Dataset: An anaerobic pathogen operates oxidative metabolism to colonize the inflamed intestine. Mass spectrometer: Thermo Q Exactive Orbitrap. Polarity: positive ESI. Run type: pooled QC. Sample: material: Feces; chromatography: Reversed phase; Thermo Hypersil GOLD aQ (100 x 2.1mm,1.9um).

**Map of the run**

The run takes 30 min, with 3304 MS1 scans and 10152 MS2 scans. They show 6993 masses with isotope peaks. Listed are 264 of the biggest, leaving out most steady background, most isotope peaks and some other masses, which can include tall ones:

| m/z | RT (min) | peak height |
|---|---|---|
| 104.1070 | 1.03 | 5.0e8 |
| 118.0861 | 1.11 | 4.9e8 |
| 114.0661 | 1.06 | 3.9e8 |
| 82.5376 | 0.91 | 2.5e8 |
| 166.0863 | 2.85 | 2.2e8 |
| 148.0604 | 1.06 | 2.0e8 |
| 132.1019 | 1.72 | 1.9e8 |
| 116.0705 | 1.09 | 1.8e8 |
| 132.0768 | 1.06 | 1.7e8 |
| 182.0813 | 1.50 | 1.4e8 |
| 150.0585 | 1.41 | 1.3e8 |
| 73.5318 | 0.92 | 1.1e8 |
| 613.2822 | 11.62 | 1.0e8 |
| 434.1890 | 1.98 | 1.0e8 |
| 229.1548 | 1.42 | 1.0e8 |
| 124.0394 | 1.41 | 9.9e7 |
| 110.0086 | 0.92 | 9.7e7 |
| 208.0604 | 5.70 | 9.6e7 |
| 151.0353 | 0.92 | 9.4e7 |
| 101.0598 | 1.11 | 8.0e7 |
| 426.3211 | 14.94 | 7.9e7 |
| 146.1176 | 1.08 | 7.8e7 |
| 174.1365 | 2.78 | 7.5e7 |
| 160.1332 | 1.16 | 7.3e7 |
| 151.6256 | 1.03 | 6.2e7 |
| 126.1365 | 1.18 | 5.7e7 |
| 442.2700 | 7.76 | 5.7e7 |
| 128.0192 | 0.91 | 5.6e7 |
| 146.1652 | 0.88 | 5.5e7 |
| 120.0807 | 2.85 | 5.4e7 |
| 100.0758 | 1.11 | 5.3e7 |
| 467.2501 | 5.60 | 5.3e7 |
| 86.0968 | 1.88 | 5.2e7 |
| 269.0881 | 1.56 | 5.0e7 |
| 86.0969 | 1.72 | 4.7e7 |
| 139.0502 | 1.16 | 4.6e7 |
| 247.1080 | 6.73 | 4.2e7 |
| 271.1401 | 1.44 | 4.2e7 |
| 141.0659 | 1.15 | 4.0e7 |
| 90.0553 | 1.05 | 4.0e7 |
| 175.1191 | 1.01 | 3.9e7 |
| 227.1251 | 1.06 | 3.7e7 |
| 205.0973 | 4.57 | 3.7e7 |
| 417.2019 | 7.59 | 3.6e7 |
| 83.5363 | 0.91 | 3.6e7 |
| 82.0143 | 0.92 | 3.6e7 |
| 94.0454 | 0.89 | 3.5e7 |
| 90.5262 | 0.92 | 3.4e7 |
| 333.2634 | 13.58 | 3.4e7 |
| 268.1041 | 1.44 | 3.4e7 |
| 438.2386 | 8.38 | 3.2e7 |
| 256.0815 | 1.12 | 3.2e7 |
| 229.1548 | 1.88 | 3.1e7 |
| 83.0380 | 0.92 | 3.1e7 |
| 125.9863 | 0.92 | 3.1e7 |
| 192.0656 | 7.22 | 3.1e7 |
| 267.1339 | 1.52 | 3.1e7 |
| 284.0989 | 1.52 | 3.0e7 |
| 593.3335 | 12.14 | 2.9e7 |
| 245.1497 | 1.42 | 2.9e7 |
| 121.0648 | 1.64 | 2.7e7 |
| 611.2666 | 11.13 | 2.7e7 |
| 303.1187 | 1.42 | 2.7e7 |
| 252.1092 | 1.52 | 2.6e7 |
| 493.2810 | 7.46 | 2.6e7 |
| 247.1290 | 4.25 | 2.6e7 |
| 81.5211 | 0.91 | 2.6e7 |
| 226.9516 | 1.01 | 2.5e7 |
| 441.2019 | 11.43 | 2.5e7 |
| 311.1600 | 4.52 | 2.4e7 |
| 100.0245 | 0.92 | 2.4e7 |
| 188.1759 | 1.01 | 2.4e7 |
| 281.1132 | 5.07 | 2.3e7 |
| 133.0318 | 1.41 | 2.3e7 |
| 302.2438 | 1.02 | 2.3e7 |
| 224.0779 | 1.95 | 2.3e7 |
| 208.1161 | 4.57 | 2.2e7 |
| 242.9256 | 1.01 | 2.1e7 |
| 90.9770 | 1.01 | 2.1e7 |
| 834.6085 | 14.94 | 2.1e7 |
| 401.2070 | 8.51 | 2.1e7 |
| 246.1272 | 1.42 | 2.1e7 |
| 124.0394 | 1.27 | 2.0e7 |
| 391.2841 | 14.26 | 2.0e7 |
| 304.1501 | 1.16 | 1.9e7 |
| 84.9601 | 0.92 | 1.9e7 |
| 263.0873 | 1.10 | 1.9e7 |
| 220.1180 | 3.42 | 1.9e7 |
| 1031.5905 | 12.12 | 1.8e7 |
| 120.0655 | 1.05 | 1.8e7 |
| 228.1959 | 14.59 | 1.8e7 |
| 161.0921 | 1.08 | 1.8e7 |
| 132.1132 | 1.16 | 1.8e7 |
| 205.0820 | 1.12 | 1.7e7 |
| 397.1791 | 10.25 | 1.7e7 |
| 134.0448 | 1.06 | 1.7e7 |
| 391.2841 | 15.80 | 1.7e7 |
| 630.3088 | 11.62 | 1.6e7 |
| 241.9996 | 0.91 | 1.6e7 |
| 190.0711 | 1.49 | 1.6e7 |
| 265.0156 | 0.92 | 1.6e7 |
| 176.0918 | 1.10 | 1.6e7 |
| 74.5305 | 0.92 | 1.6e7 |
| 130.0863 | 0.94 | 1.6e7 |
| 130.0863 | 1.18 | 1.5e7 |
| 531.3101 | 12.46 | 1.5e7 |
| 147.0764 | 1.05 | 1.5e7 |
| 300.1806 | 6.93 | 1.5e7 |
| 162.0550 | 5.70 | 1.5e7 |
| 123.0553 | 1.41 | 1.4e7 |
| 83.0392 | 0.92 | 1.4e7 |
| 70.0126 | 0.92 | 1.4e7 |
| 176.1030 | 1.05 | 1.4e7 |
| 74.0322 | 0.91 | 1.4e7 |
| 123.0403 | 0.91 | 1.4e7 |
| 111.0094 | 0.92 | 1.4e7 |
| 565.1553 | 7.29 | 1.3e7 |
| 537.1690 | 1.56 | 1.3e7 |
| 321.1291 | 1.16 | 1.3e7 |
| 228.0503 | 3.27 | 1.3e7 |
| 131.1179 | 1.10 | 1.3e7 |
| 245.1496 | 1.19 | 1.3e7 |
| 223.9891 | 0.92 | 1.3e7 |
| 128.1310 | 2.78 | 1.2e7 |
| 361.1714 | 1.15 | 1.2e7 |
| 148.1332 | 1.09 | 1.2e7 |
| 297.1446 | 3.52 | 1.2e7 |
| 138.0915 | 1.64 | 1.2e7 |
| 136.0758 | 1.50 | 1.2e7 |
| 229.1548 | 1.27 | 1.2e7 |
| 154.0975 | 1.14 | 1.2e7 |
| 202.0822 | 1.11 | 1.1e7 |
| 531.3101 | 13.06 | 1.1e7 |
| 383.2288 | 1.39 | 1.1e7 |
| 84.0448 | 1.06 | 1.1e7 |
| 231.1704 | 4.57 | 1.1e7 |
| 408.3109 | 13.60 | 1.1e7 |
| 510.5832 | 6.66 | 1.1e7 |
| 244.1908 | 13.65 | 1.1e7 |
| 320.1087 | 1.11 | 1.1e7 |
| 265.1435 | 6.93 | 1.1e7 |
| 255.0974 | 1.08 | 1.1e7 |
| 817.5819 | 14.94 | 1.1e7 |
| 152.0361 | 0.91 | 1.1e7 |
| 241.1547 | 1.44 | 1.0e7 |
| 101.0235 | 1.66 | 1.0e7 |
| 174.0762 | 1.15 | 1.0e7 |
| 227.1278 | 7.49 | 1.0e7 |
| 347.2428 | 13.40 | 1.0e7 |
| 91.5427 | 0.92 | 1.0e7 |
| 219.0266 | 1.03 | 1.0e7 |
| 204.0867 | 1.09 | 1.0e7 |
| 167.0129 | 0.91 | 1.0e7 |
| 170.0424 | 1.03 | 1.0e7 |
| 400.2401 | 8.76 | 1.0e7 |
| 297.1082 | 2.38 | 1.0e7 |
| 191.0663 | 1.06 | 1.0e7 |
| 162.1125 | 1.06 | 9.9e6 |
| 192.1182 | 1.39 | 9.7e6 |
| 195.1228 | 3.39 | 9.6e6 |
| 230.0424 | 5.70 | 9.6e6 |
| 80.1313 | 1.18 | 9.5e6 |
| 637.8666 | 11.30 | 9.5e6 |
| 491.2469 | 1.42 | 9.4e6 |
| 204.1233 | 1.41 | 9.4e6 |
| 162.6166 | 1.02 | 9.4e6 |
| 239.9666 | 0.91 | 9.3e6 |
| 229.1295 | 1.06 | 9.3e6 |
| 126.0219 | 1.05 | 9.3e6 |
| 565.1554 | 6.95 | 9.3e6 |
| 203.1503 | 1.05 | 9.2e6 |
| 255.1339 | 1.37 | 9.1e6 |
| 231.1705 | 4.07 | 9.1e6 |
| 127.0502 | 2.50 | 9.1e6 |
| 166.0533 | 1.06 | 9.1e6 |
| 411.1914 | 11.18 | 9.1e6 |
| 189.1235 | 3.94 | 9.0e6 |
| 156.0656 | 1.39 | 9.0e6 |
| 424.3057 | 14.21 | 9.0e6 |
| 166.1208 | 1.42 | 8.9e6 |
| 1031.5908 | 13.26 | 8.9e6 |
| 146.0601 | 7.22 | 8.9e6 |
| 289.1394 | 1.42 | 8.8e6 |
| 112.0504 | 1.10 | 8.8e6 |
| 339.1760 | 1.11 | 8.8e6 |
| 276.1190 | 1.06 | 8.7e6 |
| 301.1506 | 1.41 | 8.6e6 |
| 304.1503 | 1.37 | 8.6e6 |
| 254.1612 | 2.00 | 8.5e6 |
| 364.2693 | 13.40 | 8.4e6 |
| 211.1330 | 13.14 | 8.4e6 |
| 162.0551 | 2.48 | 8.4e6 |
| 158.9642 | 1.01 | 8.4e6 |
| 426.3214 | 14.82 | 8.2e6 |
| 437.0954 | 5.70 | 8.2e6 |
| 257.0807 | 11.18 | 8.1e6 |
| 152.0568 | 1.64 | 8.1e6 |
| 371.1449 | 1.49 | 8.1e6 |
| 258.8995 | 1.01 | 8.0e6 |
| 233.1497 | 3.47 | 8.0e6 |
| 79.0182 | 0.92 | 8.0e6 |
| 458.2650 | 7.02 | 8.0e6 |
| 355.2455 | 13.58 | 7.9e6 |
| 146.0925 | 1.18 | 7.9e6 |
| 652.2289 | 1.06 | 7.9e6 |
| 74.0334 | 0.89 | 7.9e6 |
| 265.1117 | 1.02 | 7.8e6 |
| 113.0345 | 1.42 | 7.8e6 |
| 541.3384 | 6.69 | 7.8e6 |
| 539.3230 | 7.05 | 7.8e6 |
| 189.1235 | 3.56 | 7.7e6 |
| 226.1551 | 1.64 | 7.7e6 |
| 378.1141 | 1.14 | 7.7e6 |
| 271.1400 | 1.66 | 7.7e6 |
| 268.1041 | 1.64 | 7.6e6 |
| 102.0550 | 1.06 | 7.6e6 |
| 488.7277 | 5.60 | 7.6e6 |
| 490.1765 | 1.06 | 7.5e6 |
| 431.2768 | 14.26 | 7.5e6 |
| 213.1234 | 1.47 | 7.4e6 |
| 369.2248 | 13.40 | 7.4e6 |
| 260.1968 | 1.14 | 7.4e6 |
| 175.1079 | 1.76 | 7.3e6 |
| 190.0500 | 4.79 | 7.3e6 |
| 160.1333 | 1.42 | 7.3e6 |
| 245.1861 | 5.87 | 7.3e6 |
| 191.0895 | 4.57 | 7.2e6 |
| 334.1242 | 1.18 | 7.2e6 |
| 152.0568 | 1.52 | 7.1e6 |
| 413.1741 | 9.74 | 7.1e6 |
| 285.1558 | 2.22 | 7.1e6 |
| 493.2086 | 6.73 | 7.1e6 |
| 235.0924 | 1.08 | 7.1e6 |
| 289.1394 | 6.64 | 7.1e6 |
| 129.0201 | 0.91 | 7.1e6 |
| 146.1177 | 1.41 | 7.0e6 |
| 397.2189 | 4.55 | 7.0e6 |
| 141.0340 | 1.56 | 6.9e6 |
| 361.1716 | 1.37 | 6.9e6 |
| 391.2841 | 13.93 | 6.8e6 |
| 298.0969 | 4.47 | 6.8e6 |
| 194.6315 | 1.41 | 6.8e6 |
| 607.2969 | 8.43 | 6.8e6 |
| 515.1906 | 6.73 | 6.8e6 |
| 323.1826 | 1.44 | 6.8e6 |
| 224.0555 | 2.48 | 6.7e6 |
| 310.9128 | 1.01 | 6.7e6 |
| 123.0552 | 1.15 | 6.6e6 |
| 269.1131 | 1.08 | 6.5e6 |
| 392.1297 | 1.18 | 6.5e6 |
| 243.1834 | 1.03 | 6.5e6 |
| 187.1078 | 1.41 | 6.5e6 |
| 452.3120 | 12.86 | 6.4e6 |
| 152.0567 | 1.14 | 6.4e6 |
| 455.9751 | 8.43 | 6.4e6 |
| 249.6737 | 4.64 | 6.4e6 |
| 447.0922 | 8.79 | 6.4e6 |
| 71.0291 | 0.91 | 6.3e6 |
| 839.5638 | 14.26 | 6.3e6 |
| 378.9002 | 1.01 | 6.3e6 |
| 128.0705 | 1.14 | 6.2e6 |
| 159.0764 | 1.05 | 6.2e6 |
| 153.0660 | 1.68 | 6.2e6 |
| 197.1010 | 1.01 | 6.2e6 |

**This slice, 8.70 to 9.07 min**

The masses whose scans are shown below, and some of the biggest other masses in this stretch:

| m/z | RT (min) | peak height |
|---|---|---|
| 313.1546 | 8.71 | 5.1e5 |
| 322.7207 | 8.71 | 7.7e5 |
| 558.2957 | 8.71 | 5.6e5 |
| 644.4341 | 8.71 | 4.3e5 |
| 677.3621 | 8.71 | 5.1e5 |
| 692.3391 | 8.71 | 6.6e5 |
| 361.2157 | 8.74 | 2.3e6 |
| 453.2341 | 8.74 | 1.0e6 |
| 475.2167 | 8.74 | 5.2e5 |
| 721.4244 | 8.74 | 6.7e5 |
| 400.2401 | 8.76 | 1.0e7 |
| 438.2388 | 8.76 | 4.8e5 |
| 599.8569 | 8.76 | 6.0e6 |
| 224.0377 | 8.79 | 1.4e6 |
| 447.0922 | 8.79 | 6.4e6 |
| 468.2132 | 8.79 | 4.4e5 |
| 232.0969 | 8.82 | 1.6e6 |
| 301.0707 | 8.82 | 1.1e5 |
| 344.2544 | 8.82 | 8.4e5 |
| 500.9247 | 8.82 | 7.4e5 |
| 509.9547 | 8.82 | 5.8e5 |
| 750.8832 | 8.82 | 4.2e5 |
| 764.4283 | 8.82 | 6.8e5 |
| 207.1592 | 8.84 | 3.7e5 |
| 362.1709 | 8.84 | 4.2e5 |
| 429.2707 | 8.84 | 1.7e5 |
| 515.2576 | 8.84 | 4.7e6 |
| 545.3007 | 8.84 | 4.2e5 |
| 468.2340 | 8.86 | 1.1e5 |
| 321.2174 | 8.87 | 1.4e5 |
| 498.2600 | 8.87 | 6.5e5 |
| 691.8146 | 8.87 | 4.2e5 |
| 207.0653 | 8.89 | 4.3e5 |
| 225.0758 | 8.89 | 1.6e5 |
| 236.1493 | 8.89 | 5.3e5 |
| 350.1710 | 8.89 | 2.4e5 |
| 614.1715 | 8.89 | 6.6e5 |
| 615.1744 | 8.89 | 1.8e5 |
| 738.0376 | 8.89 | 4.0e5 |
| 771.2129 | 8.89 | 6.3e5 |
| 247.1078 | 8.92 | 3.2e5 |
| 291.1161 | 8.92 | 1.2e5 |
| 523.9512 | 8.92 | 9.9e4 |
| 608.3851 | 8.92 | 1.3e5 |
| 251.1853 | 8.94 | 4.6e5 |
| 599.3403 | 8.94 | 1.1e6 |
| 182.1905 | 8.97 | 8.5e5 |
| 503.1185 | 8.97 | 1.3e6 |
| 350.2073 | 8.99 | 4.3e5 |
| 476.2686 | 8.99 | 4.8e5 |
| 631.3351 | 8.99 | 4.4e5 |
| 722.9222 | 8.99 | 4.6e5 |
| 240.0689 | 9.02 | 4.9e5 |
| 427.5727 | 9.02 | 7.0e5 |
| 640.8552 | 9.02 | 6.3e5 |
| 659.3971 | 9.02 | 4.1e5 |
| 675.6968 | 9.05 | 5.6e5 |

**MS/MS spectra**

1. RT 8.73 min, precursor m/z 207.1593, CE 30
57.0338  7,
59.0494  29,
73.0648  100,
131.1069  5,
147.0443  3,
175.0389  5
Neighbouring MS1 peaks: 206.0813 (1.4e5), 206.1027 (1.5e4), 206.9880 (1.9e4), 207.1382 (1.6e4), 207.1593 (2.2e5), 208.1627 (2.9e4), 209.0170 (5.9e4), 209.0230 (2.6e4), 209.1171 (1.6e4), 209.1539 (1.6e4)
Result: C10H23O4+; most likely C10H22O4 as [M+H]+. No structure assigned. Estimated probability 0.95. Class: Organooxygen compounds.
Chance of each structure for C10H22O4 [M+H]+:
- 0.37 COCC(C)OCC(C)OCC(C)O
- 0.07 2-[2-(2-methoxypropoxy)propoxy]propan-1-ol, COC(C)COC(C)COC(C)CO
- 0.05 1-[2-(2-methoxypropoxy)propoxy]propan-2-ol, COC(C)COC(C)COCC(C)O
- 0.51 other
Fragment ions:
- 57.0338: C3H5O+
- 59.0494: C3H7O+ loss of C7H16O3
- 73.0648: C4H9O+ loss of C6H14O3
- 131.1069: C7H15O2+ loss of C3H8O2

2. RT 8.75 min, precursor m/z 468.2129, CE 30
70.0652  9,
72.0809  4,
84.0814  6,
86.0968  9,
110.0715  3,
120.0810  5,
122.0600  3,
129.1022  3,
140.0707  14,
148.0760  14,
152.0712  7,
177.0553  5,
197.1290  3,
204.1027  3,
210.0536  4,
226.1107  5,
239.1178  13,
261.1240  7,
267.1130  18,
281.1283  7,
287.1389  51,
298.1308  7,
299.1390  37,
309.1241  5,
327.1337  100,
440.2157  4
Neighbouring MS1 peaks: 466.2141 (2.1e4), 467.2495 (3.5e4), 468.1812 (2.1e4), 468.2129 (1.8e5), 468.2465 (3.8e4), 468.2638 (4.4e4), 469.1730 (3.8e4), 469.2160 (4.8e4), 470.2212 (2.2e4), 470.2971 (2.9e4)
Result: C25H30N3O6+ fits the precursor's mass; [M+H]+ of C25H29N3O6. Structure not assigned.
Fragment ions:
- 70.0652: C4H8N+
- 72.0809: C4H10N+
- 84.0814: C5H10N+
- 86.0968: C5H12N+
- 120.0810: C8H10N+
- 140.0707: C7H10NO2+
- 148.0760: C9H10NO+
- 152.0712: C8H10NO2+
- 177.0553: C10H9O3+
- 239.1178: C15H15N2O+
- 261.1240: C14H17N2O3+
- 267.1130: C16H15N2O2+
- 281.1283: C17H17N2O2+ loss of C8H13NO4
- 287.1389: C16H19N2O3+ loss of C9H11NO3
- 299.1390: C17H19N2O3+ loss of C8H11NO3
- 309.1241: C18H17N2O3+ loss of C7H13NO3
- 327.1337: C18H19N2O4+ loss of C7H11NO2

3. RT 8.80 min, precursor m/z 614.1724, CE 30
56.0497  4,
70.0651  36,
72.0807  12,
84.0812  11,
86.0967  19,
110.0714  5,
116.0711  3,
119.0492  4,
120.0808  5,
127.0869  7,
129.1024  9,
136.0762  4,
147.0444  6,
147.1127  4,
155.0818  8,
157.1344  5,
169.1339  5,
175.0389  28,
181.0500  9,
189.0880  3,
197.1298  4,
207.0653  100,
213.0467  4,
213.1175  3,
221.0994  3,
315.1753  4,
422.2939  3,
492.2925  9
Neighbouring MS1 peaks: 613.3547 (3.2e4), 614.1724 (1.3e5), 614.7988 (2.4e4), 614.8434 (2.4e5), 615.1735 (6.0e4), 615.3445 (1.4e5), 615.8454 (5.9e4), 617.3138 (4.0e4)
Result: Ion formula C26H32NO16+; adduct and structure open. Estimated probability 0.94.
Fragment ions:
- 147.0444: C9H7O2+
- 175.0389: C10H7O3+
- 181.0500: C9H9O4+
- 207.0653: C11H11O4+

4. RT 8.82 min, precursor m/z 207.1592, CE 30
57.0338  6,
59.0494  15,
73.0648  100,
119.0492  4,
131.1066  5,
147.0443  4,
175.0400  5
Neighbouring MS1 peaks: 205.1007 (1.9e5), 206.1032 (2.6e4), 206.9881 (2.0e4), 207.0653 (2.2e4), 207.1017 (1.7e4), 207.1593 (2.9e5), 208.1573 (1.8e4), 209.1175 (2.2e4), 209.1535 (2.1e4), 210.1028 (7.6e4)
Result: C10H23O4+; most likely C10H22O4 as [M+H]+. No structure assigned. Estimated probability 0.98. Class: Organooxygen compounds.
Chance of each structure for C10H22O4 [M+H]+:
- 0.44 COCC(C)OCC(C)OCC(C)O
- 0.04 2-[2-(2-methoxypropoxy)propoxy]propan-1-ol, COC(C)COC(C)COC(C)CO
- 0.52 other
Fragment ions:
- 57.0338: C3H5O+
- 59.0494: C3H7O+ loss of C7H16O3
- 73.0648: C4H9O+ loss of C6H14O3
- 131.1066: C7H15O2+ loss of C3H8O2

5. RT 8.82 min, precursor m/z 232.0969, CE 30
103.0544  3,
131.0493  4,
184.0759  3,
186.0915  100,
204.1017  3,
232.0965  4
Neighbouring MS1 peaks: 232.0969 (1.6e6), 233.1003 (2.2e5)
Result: Ion formula C13H14NO3+; adduct and structure open. Estimated probability 0.99. Class: Carboxylic acids and derivatives.
Chance of each structure for C13H13NO3 [M+H]+:
- 0.08 2-(furan-2-ylamino)-3-phenylpropanoic acid, O=C(O)C(Cc1ccccc1)Nc1ccco1
- 0.04 O=C(O)C(Cc1ccccc1)N1CC=CC1=O (in silico)
- 0.88 other
Fragment ions:
- 186.0915: C12H12NO+ loss of CH2O2
- 232.0965: C13H14NO3+ precursor

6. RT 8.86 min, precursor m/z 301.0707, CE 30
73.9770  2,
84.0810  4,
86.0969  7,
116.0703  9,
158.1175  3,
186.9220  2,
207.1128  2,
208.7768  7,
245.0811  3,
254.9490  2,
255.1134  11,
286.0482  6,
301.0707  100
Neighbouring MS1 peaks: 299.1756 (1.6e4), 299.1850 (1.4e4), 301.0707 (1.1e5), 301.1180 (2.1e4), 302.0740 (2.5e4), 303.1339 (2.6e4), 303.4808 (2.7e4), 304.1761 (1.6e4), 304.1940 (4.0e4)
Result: Low-mass fragments fit 116.0703 C5H10NO2+, 86.0969 C5H12N+, 84.0810 C5H10N+.

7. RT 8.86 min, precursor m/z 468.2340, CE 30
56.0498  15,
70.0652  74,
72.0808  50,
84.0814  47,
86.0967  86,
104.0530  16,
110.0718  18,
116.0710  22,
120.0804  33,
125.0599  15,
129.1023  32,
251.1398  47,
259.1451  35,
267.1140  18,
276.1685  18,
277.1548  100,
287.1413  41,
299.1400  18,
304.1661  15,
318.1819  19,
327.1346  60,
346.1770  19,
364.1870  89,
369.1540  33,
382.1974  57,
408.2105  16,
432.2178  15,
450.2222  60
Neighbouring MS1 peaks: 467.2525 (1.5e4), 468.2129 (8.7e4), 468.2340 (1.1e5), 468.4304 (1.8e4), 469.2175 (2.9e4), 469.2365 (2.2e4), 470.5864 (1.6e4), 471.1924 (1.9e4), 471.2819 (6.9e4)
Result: Candidate ion formulas, none certain: C22H34N3O8+ 0.81. If right, neutral C22H33N3O8, [M+H]+. Under C22H34N3O8+: fragment formulas: 382.1974 C18H28N3O6+, 369.1540 C18H25O8+, 364.1870 C18H26N3O5+, 346.1770 C18H24N3O4+, 318.1819 C17H24N3O3+, 304.1661 C16H22N3O3+, 277.1548 C15H21N2O3+, 259.1451 C15H19N2O2+, 251.1398 C13H19N2O3+, 129.1023 C6H13N2O+, 125.0599 C7H9O2+, 120.0804 C8H10N+, 116.0710 C5H10NO2+, 110.0718 C5H8N3+, 86.0967 C5H12N+, 84.0814 C5H10N+, 72.0808 C4H10N+, 70.0652 C4H8N+, 56.0498 C3H6N+.

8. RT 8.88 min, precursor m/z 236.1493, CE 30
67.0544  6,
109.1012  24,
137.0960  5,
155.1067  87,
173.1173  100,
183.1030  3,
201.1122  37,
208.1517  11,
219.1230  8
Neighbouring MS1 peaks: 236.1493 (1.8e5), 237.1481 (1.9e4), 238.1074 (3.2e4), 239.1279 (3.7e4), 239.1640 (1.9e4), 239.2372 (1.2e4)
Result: Ion formula C10H22NO5+; adduct and structure open. Estimated probability 1.00.
Fragment ions:
- 67.0544: C5H7+
- 109.1012: C8H13+
- 137.0960: C9H13O+
- 155.1067: C9H15O2+
- 173.1173: C9H17O3+ loss of CH5NO2
- 201.1122: C10H17O4+ loss of H2O + NH3
- 219.1230: C10H19O5+ loss of NH3

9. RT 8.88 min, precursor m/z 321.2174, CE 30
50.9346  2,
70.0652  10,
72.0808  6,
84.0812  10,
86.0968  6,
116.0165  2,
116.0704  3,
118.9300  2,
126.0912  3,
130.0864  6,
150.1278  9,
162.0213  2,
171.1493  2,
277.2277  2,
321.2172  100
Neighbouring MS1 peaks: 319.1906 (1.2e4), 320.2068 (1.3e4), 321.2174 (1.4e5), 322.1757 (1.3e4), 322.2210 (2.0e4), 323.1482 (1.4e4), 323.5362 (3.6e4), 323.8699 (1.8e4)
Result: C18H29N2O3+ fits the precursor's mass; [M+H]+ of C18H28N2O3. Structure not assigned.
Fragment ions:
- 70.0652: C4H8N+
- 72.0808: C4H10N+
- 84.0812: C5H10N+
- 86.0968: C5H12N+
- 116.0704: C5H10NO2+
- 126.0912: C7H12NO+ loss of C11H17NO2
- 130.0864: C6H12NO2+ loss of C12H17NO
- 150.1278: C10H16N+ loss of C8H13NO3
- 171.1493: C9H19N2O+ loss of C9H10O2
- 277.2277: C17H29N2O+ loss of CO2
- 321.2172: C18H29N2O3+ precursor

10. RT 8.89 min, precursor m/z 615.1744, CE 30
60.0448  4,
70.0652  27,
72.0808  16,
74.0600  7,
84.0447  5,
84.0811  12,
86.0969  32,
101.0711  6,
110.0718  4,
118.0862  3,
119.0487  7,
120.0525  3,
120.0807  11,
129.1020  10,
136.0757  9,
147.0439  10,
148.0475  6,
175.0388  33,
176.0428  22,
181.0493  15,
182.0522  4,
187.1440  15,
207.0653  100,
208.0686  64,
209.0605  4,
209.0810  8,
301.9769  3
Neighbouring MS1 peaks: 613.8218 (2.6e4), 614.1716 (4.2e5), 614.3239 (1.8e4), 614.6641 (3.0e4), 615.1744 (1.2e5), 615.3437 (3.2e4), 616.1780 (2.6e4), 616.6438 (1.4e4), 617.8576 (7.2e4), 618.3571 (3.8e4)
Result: Ion formula C26H32NO16+; adduct and structure open. What was isolated is the M+1 isotope of that ion. Estimated probability 0.92.

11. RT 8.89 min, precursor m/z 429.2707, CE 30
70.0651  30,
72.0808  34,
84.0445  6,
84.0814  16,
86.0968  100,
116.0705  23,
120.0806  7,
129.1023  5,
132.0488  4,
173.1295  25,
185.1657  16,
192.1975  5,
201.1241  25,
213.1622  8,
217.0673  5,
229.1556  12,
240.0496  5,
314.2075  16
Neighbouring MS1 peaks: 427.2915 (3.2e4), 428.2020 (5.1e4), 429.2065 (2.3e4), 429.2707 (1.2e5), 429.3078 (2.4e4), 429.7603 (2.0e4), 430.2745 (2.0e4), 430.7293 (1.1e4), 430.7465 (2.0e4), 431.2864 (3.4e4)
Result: C20H37N4O6+; most likely C20H36N4O6 as [M+H]+. No structure assigned. Estimated probability 0.97.
Fragment ions:
- 70.0651: C4H8N+
- 72.0808: C4H10N+
- 84.0445: C4H6NO+
- 84.0814: C5H10N+
- 86.0968: C5H12N+
- 116.0705: C5H10NO2+
- 120.0806: C8H10N+
- 129.1023: C6H13N2O+
- 173.1295: C8H17N2O2+
- 185.1657: C10H21N2O+
- 201.1241: C9H17N2O3+
- 229.1556: C11H21N2O3+
- 314.2075: C15H28N3O4+ loss of C5H9NO2

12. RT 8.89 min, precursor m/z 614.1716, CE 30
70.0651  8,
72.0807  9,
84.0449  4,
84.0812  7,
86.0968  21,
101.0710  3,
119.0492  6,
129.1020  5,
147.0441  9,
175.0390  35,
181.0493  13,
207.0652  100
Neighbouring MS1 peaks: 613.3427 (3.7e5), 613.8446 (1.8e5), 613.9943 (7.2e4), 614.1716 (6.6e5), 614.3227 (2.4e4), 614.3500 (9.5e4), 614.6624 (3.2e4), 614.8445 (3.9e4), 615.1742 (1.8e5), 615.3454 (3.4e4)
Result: Ion formula C26H32NO16+; adduct and structure open. Estimated probability 0.94.
Fragment ions:
- 119.0492: C8H7O+
- 147.0441: C9H7O2+
- 175.0390: C10H7O3+
- 181.0493: C9H9O4+
- 207.0652: C11H11O4+

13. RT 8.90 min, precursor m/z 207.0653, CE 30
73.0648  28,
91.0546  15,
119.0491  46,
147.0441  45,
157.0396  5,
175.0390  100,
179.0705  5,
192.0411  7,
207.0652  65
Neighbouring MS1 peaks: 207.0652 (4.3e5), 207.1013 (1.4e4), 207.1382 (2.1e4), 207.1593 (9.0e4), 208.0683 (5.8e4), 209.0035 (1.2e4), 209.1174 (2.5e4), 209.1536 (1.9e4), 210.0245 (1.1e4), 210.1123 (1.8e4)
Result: Ion formula C11H11O4+; adduct and structure open. Estimated probability 1.00.
Fragment ions:
- 91.0546: C7H7+ loss of C4H4O4
- 119.0491: C8H7O+ loss of C3H4O3
- 147.0441: C9H7O2+ loss of C2H4O2
- 175.0390: C10H7O3+ loss of CH4O
- 179.0705: C10H11O3+ loss of CO
- 207.0652: C11H11O4+ precursor

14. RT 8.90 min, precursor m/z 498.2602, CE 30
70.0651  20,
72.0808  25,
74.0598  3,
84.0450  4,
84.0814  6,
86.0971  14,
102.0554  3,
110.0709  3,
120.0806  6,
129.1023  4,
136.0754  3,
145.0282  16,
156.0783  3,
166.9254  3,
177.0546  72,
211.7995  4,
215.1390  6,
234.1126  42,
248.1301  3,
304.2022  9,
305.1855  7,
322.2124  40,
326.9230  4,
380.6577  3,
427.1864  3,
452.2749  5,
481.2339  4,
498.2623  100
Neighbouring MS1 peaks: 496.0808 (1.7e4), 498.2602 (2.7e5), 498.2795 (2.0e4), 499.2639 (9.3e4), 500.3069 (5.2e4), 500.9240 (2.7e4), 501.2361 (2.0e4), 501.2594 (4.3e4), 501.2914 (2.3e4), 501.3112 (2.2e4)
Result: C27H36N3O6+; most likely C27H35N3O6 as [M+H]+. No structure assigned. Estimated probability 0.95.
Chance of each structure for C27H35N3O6 [M+H]+:
- 0.12 Di-feruloyl-spermidine, COc1cc(C=CC(=O)NCCCCNCCCNC(=O)C=Cc2ccc(O)c(OC)c2)ccc1O
- 0.05 COc1cc(C=CC(=O)NCCCN(CCCCN)C(=O)C=Cc2ccc(O)c(OC)c2)ccc1O
- 0.04 COc1cc(C=CC(=O)NCCCCN(CCCN)C(=O)C=Cc2ccc(O)c(OC)c2)ccc1O
- 0.79 other
Fragment ions:
- 70.0651: C4H8N+
- 72.0808: C4H10N+
- 74.0598: C3H8NO+
- 84.0450: C4H6NO+
- 84.0814: C5H10N+
- 86.0971: C5H12N+
- 110.0709: C5H8N3+
- 120.0806: C8H10N+
- 129.1023: C6H13N2O+
- 145.0282: C9H5O2+
- 177.0546: C10H9O3+
- 215.1390: C10H19N2O3+
- 234.1126: C13H16NO3+
- 304.2022: C17H26N3O2+ loss of C10H10O4
- 305.1855: C17H25N2O3+ loss of C10H11NO3
- 322.2124: C17H28N3O3+ loss of C10H8O3
- 427.1864: C23H27N2O6+ loss of C4H9N
- 481.2339: C27H33N2O6+ loss of NH3
- 498.2623: C27H36N3O6+ precursor

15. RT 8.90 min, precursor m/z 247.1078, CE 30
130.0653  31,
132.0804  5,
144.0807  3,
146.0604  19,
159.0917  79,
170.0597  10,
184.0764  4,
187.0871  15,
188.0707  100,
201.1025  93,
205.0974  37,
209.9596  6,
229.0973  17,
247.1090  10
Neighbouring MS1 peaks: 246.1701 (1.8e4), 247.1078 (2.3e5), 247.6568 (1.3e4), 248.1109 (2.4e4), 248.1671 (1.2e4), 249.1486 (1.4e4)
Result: Neutral formula C13H14N2O3 ([M+H]+); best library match N-Acetyltryptophan, SMILES CC(O)=NC(Cc1c[nH]c2ccccc12)C(=O)O. (Organic acids and derivatives / Carboxylic acids and derivatives).
Fragment ions:
- 130.0653: C9H8N+ indolylmethyl (quinolinium)
- 132.0804: C9H10N+ (*Cc1c[nH]c2ccccc12)
- 144.0807: C10H10N+ loss of C3H5NO3
- 146.0604: C9H8NO+ loss of C4H7NO2
- 159.0917: C10H11N2+ tryptophan immonium
- 170.0597: C11H8NO+ loss of C2H7NO2
- 184.0764: C12H10NO+ loss of CH5NO2
- 187.0871: C11H11N2O+ loss of C2H4O2
- 188.0707: C11H10NO2+ (*C(Cc1c[nH]c2ccccc12)C(=O)O)
- 201.1025: C12H13N2O+ loss of CH2O2
- 205.0974: C11H13N2O2+ loss of C2H2O
- 229.0973: C13H13N2O2+ loss of H2O
- 247.1090: C13H15N2O3+ precursor

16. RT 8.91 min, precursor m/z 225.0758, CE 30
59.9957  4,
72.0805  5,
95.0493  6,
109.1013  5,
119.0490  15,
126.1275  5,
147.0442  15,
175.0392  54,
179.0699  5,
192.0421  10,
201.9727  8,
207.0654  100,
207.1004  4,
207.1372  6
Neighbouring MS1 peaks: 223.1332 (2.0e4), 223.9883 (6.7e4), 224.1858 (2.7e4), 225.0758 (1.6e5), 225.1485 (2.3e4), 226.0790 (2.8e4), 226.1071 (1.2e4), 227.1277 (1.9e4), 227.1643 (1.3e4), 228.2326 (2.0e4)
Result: [M+H]+, C11H12O5, COc1cc(C=CC(=O)O)cc(OC)c1O, Sinapic acid [level 2] No standard was run, so an isomer is possible. Belongs to Phenylpropanoids and polyketides > Cinnamic acids and derivatives.
Fragment ions:
- 119.0490: C8H7O+ loss of C3H6O4
- 147.0442: C9H7O2+ coumaroyl acylium
- 175.0392: C10H7O3+
- 179.0699: C10H11O3+ loss of CH2O2
- 207.0654: C11H11O4+ loss of H2O

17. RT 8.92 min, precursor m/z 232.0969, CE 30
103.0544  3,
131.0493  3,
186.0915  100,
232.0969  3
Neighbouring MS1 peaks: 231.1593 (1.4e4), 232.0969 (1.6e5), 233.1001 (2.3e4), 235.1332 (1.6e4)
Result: Ion formula C13H14NO3+; adduct and structure open. Estimated probability 0.99. Class: Carboxylic acids and derivatives.
Chance of each structure for C13H13NO3 [M+H]+:
- 0.08 2-(furan-2-ylamino)-3-phenylpropanoic acid, O=C(O)C(Cc1ccccc1)Nc1ccco1
- 0.04 O=C(O)C(Cc1ccccc1)N1CC=CC1=O (in silico)
- 0.88 other
Fragment ions:
- 186.0915: C12H12NO+ loss of CH2O2
- 232.0969: C13H14NO3+ precursor

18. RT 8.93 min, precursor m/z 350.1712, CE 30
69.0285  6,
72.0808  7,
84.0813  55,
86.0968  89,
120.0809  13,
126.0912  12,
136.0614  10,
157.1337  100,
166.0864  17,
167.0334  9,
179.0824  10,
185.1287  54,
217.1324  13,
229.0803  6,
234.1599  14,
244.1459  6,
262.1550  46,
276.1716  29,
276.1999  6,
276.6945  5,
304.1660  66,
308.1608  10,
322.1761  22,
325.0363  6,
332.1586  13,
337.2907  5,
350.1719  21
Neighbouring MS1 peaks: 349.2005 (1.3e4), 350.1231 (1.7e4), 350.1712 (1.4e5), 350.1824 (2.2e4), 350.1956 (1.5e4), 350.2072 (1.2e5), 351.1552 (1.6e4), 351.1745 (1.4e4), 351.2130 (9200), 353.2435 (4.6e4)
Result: Tentative composition C17H24N3O5+. Estimated probability 0.65. The spectrum may be mixed.
Fragment ions:
- 72.0808: C4H10N+
- 84.0813: C5H10N+
- 86.0968: C5H12N+
- 120.0809: C8H10N+
- 126.0912: C7H12NO+
- 136.0614: C4H10NO4+
- 157.1337: C8H17N2O+ loss of C9H7NO4
- 166.0864: C9H12NO2+ loss of C8H12N2O3
- 167.0334: C8H7O4+ loss of C9H17N3O
- 179.0824: C9H11N2O2+ loss of C8H13NO3
- 185.1287: C9H17N2O2+ loss of C8H7NO3
- 234.1599: C13H20N3O+ loss of C4H4O4
- 262.1550: C14H20N3O2+ loss of C3H4O3
- 276.1716: C15H22N3O2+ loss of C2H2O3
- 304.1660: C16H22N3O3+ loss of CH2O2
- 308.1608: C15H22N3O4+ loss of C2H2O
- 322.1761: C16H24N3O4+ loss of CO
- 350.1719: C17H24N3O5+ precursor

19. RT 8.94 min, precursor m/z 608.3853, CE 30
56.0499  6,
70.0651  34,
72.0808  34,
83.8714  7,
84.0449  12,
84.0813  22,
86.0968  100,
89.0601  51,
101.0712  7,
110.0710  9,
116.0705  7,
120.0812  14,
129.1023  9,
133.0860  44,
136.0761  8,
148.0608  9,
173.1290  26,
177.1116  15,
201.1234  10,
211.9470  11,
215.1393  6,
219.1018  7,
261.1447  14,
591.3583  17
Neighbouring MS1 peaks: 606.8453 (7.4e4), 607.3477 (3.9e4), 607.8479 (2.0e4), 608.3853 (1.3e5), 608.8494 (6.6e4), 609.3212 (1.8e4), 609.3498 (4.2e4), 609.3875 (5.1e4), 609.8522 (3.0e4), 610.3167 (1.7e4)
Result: Tentative composition C26H58NO14+. Estimated probability 0.78.
Fragment ions:
- 89.0601: C4H9O2+
- 133.0860: C6H13O3+
- 177.1116: C8H17O4+
- 219.1018: C13H15O3+
- 591.3583: C26H55O14+ loss of NH3

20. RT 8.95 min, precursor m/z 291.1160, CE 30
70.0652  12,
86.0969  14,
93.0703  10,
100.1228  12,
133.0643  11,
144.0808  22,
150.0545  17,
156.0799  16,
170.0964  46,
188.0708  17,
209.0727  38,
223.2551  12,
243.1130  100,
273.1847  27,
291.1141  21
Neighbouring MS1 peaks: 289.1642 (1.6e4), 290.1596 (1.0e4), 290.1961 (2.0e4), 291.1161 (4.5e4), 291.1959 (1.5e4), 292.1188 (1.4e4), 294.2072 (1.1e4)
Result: C15H19N2O2S+; most likely C15H18N2O2S as [M+H]+. No structure assigned. A better scan would help confirm this. Estimated probability 0.86.
Chance of each structure for C15H18N2O2S [M+H]+:
- 0.15 CSCCC1NC(C(=O)O)Cc2c1[nH]c1ccccc21 (in silico)
- 0.85 other
Fragment ions:
- 70.0652: C4H8N+
- 86.0969: C5H12N+
- 93.0703: C7H9+ loss of C8H10N2O2S
- 133.0643: C9H9O+ loss of C6H10N2OS
- 144.0808: C10H10N+ loss of C5H9NO2S
- 150.0545: C8H8NO2+ loss of C7H11NS
- 170.0964: C12H12N+ loss of C3H7NO2S
- 188.0708: C11H10NO2+ loss of C4H9NS
- 243.1130: C14H15N2O2+ loss of CH4S
- 291.1141: C15H19N2O2S+ precursor

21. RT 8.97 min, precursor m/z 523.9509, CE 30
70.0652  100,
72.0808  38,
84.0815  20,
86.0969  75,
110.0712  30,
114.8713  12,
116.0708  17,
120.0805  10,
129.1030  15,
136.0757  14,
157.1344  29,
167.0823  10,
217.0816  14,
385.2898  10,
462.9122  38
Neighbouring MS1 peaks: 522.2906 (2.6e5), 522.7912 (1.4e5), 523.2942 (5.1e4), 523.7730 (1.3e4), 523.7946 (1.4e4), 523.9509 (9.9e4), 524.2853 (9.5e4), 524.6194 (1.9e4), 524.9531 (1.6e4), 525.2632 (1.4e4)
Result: Low-mass fragments fit 136.0757 C8H10NO+, 120.0805 C8H10N+, 116.0708 C5H10NO2+, 110.0712 C5H8N3+, 86.0969 C5H12N+, 72.0808 C4H10N+, 70.0652 C4H8N+. The spectrum may be mixed.

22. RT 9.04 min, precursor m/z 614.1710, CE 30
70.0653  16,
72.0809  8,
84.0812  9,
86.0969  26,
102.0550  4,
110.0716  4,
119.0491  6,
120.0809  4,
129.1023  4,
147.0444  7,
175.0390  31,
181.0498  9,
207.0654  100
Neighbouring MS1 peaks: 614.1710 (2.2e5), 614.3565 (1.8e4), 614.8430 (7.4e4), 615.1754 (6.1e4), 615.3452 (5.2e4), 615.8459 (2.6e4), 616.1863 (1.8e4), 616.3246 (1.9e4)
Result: Ion formula C26H32NO16+; adduct and structure open. Estimated probability 0.94.
Fragment ions:
- 119.0491: C8H7O+
- 147.0444: C9H7O2+
- 175.0390: C10H7O3+
- 181.0498: C9H9O4+
- 207.0654: C11H11O4+

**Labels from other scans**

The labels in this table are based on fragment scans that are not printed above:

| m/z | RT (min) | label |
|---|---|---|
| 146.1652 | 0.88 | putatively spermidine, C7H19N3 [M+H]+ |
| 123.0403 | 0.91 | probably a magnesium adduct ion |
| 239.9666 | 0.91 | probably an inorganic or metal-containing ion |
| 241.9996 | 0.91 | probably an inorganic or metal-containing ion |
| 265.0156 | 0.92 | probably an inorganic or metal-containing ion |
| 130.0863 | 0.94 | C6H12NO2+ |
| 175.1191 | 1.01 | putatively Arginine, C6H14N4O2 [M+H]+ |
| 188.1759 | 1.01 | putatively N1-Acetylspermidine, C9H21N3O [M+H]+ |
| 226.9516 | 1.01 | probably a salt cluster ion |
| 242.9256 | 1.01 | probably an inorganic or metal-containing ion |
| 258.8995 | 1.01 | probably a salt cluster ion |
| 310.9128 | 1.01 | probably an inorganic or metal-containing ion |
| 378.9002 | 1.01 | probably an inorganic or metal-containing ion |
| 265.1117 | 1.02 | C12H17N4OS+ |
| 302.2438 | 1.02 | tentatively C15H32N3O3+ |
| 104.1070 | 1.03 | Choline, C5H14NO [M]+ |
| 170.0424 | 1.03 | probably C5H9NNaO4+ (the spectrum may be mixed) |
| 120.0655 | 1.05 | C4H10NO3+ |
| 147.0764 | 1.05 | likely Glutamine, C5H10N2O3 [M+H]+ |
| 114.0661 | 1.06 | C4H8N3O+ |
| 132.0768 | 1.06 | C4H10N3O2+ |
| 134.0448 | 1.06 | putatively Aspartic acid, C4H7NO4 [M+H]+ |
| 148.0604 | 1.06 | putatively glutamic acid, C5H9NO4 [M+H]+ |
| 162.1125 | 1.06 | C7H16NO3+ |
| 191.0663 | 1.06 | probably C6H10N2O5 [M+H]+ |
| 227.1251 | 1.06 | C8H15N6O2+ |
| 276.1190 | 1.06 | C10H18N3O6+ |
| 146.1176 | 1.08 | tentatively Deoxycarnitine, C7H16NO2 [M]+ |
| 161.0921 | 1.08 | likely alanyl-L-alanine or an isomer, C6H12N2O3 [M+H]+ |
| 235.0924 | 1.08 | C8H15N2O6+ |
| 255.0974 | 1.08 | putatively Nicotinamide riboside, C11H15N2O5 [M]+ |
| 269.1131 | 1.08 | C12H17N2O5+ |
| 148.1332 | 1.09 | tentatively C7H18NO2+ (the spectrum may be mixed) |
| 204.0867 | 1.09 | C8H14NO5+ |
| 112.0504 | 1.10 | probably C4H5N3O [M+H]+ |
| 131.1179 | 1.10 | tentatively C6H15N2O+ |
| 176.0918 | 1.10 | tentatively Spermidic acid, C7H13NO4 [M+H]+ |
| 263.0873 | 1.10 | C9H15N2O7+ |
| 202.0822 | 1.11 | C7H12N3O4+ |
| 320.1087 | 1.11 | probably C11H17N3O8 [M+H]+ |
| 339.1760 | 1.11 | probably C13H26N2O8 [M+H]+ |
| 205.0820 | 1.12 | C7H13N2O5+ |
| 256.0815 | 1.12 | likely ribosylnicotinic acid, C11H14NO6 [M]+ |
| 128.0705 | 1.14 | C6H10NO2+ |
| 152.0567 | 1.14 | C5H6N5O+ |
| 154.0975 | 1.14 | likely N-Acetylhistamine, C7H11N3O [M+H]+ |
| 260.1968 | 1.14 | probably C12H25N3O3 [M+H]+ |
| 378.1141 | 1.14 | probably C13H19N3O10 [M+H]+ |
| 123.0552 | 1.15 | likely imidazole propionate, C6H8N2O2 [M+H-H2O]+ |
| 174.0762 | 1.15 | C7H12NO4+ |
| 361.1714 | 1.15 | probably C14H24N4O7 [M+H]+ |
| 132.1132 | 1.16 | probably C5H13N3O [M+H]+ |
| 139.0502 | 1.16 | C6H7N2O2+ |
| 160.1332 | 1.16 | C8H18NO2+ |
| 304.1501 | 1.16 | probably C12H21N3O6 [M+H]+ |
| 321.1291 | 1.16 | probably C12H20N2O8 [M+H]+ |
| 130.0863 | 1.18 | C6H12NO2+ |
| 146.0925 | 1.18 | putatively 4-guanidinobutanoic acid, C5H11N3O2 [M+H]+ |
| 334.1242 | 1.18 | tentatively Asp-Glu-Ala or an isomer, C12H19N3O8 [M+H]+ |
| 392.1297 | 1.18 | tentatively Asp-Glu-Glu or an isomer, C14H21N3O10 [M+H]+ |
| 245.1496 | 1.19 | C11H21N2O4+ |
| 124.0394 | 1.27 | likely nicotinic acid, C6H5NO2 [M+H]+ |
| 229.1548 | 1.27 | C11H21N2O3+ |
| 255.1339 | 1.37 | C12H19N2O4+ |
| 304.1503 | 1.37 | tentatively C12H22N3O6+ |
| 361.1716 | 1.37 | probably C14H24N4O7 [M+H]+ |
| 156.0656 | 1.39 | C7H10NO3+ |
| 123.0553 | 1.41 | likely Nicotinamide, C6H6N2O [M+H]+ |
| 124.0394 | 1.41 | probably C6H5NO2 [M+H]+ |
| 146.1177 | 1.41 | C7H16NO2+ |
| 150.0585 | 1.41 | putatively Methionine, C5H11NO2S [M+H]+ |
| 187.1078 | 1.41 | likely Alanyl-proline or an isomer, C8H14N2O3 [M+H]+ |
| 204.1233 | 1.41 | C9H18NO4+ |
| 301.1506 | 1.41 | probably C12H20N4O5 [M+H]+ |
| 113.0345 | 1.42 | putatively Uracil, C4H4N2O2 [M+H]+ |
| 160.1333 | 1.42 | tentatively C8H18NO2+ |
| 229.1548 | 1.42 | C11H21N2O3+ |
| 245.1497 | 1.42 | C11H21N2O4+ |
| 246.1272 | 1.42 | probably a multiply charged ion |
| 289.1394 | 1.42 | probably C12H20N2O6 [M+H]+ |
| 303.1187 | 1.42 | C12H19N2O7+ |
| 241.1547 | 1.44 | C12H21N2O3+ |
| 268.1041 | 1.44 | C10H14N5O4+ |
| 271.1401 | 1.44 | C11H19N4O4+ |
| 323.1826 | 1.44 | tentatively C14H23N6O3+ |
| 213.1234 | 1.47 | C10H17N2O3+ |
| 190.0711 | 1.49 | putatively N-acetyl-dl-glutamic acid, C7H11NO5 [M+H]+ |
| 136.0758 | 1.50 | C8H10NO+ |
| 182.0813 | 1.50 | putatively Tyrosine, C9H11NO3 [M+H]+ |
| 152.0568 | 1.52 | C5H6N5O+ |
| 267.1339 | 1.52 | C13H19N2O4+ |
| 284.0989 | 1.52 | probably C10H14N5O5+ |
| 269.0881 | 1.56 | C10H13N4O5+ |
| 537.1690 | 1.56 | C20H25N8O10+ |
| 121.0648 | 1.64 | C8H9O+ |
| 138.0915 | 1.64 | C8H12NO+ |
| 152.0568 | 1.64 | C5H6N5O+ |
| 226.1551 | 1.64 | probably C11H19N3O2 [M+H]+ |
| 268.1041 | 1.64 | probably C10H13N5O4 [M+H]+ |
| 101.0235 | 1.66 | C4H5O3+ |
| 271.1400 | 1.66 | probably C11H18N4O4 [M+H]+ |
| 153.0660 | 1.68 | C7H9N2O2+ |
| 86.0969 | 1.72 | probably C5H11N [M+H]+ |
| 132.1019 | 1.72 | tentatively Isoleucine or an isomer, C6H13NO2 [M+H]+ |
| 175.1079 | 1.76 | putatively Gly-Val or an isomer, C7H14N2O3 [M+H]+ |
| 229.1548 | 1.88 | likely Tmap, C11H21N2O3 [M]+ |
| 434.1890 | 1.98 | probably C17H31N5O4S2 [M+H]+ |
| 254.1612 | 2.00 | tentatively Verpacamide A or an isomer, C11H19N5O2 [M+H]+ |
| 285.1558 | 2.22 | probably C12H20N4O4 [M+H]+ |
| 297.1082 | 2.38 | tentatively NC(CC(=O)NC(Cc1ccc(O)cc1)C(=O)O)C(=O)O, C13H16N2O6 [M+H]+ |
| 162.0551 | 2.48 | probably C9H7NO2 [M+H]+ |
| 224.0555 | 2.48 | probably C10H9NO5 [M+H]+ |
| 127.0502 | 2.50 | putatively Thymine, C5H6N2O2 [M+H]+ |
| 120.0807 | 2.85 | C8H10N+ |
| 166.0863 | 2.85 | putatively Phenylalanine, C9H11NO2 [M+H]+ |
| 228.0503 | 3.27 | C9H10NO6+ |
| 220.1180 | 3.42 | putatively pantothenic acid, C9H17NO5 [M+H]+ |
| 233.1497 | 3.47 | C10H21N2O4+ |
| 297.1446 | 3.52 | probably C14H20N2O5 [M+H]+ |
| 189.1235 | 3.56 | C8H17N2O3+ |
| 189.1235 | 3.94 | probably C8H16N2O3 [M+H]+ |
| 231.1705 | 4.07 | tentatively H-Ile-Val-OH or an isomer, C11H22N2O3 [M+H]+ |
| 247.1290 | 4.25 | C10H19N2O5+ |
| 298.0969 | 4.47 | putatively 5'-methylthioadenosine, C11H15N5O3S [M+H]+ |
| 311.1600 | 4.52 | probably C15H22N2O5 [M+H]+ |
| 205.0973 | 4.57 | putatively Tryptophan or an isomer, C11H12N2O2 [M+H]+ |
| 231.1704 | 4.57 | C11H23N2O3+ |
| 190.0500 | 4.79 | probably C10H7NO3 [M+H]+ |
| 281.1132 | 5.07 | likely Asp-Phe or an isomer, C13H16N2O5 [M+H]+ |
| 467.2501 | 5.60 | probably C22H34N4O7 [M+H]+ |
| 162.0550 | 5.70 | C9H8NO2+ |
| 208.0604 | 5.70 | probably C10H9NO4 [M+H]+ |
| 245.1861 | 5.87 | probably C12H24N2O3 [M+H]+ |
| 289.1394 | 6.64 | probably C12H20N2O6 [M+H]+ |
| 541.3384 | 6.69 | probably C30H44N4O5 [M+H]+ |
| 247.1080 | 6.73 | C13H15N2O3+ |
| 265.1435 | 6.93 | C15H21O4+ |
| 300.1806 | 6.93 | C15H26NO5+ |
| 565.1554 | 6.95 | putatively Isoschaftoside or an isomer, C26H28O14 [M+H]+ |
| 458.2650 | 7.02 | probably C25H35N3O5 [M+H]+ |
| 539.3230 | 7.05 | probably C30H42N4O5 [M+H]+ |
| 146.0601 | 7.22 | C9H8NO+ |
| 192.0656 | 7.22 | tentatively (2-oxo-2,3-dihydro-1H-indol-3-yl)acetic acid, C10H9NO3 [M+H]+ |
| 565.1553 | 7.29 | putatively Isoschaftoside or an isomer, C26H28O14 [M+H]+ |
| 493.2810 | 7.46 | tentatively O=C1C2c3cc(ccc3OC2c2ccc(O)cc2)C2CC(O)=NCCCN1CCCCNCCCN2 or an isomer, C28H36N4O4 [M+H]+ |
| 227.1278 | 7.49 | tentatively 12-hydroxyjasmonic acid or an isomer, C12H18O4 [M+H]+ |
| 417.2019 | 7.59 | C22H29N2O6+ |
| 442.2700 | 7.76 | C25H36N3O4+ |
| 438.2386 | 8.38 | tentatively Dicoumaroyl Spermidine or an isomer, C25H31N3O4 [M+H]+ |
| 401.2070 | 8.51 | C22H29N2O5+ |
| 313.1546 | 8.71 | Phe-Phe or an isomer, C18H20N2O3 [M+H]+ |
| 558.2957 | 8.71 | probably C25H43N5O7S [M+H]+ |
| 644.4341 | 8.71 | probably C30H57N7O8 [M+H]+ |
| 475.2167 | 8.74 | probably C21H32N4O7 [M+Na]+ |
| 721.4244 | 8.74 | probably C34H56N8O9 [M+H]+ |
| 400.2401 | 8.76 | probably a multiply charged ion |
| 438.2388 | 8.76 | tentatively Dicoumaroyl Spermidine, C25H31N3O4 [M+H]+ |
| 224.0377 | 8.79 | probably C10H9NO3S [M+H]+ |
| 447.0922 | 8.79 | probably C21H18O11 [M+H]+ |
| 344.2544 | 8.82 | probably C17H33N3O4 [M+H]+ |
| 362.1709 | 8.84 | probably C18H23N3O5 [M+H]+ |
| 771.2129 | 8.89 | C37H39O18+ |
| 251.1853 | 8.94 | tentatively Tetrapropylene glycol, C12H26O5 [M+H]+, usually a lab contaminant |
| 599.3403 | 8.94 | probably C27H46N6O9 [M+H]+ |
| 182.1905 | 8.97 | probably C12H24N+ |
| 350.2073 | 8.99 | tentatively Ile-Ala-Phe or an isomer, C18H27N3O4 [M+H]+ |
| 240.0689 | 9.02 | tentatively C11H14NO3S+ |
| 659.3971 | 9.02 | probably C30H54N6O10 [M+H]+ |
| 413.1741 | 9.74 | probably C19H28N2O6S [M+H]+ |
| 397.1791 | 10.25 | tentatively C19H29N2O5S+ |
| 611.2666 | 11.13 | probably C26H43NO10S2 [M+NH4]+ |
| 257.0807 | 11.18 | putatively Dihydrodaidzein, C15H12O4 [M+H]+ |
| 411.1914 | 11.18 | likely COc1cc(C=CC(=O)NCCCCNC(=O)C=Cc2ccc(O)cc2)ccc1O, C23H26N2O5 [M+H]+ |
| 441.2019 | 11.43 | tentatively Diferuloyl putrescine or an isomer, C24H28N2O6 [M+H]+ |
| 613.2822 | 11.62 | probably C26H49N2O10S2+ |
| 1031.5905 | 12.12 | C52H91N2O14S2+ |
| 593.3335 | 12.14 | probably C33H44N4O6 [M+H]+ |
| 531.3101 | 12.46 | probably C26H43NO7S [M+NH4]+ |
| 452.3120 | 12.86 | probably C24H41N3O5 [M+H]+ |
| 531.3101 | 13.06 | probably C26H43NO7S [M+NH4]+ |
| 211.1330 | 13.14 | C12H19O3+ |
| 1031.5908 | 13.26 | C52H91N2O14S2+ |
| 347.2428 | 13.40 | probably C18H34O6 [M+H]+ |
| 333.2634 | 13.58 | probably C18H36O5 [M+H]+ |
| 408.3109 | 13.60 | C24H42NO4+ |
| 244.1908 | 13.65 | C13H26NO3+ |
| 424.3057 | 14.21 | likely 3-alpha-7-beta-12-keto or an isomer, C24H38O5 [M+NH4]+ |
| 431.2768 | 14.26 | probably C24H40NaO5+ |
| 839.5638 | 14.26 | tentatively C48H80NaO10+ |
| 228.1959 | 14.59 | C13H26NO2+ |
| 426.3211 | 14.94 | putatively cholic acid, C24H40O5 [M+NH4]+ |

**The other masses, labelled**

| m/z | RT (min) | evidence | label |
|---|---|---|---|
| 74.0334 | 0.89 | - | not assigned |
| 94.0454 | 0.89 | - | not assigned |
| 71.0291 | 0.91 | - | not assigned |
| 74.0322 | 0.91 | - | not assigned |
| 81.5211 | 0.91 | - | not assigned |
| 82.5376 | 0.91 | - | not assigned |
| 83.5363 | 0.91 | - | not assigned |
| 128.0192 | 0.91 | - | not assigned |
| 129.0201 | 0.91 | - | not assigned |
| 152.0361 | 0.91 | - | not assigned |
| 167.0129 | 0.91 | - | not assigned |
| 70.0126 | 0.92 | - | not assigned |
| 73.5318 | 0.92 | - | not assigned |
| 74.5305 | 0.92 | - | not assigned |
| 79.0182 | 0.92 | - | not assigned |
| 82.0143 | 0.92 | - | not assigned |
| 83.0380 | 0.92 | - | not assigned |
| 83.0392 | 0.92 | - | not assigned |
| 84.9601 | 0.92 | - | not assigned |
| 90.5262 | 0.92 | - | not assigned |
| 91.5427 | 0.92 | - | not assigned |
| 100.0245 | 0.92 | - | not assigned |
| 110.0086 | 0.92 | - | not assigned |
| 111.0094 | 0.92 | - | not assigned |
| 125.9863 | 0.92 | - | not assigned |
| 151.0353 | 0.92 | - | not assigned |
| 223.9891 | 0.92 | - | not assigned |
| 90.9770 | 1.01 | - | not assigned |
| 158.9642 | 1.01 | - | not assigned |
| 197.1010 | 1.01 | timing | probably [M+Na]+ of the molecule that gives 175.1191 (putatively Arginine) |
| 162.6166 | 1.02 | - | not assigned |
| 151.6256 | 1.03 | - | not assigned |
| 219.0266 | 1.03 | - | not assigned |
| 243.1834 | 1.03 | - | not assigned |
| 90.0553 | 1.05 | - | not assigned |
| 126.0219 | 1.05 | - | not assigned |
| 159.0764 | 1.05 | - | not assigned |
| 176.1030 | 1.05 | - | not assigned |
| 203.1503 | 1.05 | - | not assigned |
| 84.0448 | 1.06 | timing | probably [M+H-2H2O]+ of the molecule that gives 120.0655 (C4H9NO3) |
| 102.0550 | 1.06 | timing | probably [M+H-H2O]+ of the molecule that gives 120.0655 (C4H9NO3) |
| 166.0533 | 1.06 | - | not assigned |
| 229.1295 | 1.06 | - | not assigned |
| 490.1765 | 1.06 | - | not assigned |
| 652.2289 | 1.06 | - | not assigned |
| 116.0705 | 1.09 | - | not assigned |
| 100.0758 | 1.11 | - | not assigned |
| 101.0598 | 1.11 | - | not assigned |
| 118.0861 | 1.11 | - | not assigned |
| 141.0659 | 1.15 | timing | probably [M+H]+ of the molecule that gives 123.0552 (likely imidazole propionate) |
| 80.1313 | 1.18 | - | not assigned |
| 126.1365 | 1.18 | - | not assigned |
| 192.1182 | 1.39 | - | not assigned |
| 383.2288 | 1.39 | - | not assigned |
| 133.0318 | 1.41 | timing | probably [M+H-NH3]+ of the molecule that gives 150.0585 (putatively Methionine) |
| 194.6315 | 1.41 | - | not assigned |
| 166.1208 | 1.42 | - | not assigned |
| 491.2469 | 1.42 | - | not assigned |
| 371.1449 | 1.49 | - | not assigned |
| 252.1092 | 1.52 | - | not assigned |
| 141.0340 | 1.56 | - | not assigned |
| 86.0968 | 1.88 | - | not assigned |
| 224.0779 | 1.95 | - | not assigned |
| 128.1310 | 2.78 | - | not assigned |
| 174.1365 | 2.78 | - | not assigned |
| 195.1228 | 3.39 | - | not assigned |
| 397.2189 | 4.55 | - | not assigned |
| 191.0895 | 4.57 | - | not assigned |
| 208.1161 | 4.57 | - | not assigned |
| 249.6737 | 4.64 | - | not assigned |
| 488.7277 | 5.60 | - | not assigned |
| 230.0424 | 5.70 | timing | probably [M+Na]+ of the molecule that gives 208.0604 (C10H9NO4) |
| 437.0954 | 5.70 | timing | probably [2M+Na]+ of the molecule that gives 208.0604 (C10H9NO4) |
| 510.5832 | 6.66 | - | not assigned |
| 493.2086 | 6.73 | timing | probably [2M+H]+ of the molecule that gives 247.1080 (C13H14N2O3) |
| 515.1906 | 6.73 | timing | probably [2M+Na]+ of the molecule that gives 247.1080 (C13H14N2O3) |
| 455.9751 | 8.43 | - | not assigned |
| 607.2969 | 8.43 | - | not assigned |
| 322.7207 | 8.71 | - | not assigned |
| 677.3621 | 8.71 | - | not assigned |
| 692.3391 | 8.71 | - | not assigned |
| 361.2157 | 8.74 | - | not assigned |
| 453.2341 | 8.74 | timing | probably [M+H]+ of the molecule that gives 475.2167 (C21H32N4O7) |
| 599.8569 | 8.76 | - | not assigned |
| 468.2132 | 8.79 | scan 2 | probably C25H29N3O6 [M+H]+ |
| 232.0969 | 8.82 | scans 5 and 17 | C13H14NO3+ |
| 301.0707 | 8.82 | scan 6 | not assigned |
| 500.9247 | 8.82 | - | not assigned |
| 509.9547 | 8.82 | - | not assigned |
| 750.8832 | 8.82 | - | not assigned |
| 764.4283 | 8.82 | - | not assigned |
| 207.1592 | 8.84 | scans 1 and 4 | probably C10H22O4 [M+H]+ |
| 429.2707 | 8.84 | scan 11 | probably C20H36N4O6 [M+H]+ |
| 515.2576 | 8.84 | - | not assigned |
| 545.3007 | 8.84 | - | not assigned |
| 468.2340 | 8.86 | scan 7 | not assigned |
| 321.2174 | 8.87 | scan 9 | probably C18H28N2O3 [M+H]+ |
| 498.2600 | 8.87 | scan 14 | probably C27H35N3O6 [M+H]+ |
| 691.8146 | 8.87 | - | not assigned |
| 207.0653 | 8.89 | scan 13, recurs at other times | C11H11O4+ (perhaps background, or a peak's tail) |
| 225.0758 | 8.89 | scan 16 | putatively Sinapic acid, C11H12O5 [M+H]+ |
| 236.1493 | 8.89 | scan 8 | C10H22NO5+ |
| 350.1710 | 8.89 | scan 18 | tentatively C17H24N3O5+ (the spectrum may be mixed) |
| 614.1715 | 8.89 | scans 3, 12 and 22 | C26H32NO16+ |
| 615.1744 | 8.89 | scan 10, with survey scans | probably an isotope peak of 614.1715 |
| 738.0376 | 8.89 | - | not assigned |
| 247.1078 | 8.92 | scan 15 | putatively N-Acetyltryptophan, C13H14N2O3 [M+H]+ |
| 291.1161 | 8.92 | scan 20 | probably C15H18N2O2S [M+H]+ |
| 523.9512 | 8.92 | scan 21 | not assigned |
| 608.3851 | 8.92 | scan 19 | tentatively C26H58NO14+ |
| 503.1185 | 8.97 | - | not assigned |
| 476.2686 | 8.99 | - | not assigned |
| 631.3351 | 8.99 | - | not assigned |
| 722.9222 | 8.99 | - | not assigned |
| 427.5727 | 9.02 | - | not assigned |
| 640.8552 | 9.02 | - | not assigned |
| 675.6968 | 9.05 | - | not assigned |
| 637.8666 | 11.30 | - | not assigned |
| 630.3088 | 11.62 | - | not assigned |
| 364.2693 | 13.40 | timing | probably [M+NH4]+ of the molecule that gives 347.2428 (C18H34O6) |
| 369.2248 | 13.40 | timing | probably [M+Na]+ of the molecule that gives 347.2428 (C18H34O6) |
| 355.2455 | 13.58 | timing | probably [M+Na]+ of the molecule that gives 333.2634 (C18H36O5) |
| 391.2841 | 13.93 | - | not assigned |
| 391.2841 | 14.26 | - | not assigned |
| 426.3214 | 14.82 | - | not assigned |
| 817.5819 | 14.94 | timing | probably [2M+H]+ of the molecule that gives 426.3211 (putatively cholic acid) |
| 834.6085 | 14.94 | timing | probably [2M+NH4]+ of the molecule that gives 426.3211 (putatively cholic acid) |
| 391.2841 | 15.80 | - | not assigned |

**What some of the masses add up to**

- At 1.01 min, 2 masses probably come from one molecule, putatively Arginine (C6H14N4O2): 175.1191 [M+H]+ and 197.1010 [M+Na]+.
- At 1.05 min, 3 masses probably come from one molecule, C4H9NO3: 120.0655 [M+H]+, 102.0550 [M+H-H2O]+ and 84.0448 [M+H-2H2O]+.
- At 1.15 min, 2 masses probably come from one molecule, likely imidazole propionate (C6H8N2O2): 123.0552 [M+H-H2O]+ and 141.0659 [M+H]+.
- At 1.41 min, 2 masses probably come from one molecule, putatively Methionine (C5H11NO2S): 150.0585 [M+H]+ and 133.0318 [M+H-NH3]+.
- At 5.70 min, 3 masses probably come from one molecule, C10H9NO4: 208.0604 [M+H]+, 230.0424 [M+Na]+ and 437.0954 [2M+Na]+.
- At 6.73 min, 3 masses probably come from one molecule, C13H14N2O3: 247.1080 [M+H]+, 493.2086 [2M+H]+ and 515.1906 [2M+Na]+.
- At 8.74 min, 2 masses probably come from one molecule, C21H32N4O7: 475.2167 [M+Na]+ and 453.2341 [M+H]+.
- At 13.40 min, 3 masses probably come from one molecule, C18H34O6: 347.2428 [M+H]+, 369.2248 [M+Na]+ and 364.2693 [M+NH4]+.
- At 13.58 min, 2 masses probably come from one molecule, C18H36O5: 333.2634 [M+H]+ and 355.2455 [M+Na]+.
- At 14.94 min, 3 masses probably come from one molecule, putatively cholic acid (C24H40O5): 426.3211 [M+NH4]+, 817.5819 [2M+H]+ and 834.6085 [2M+NH4]+.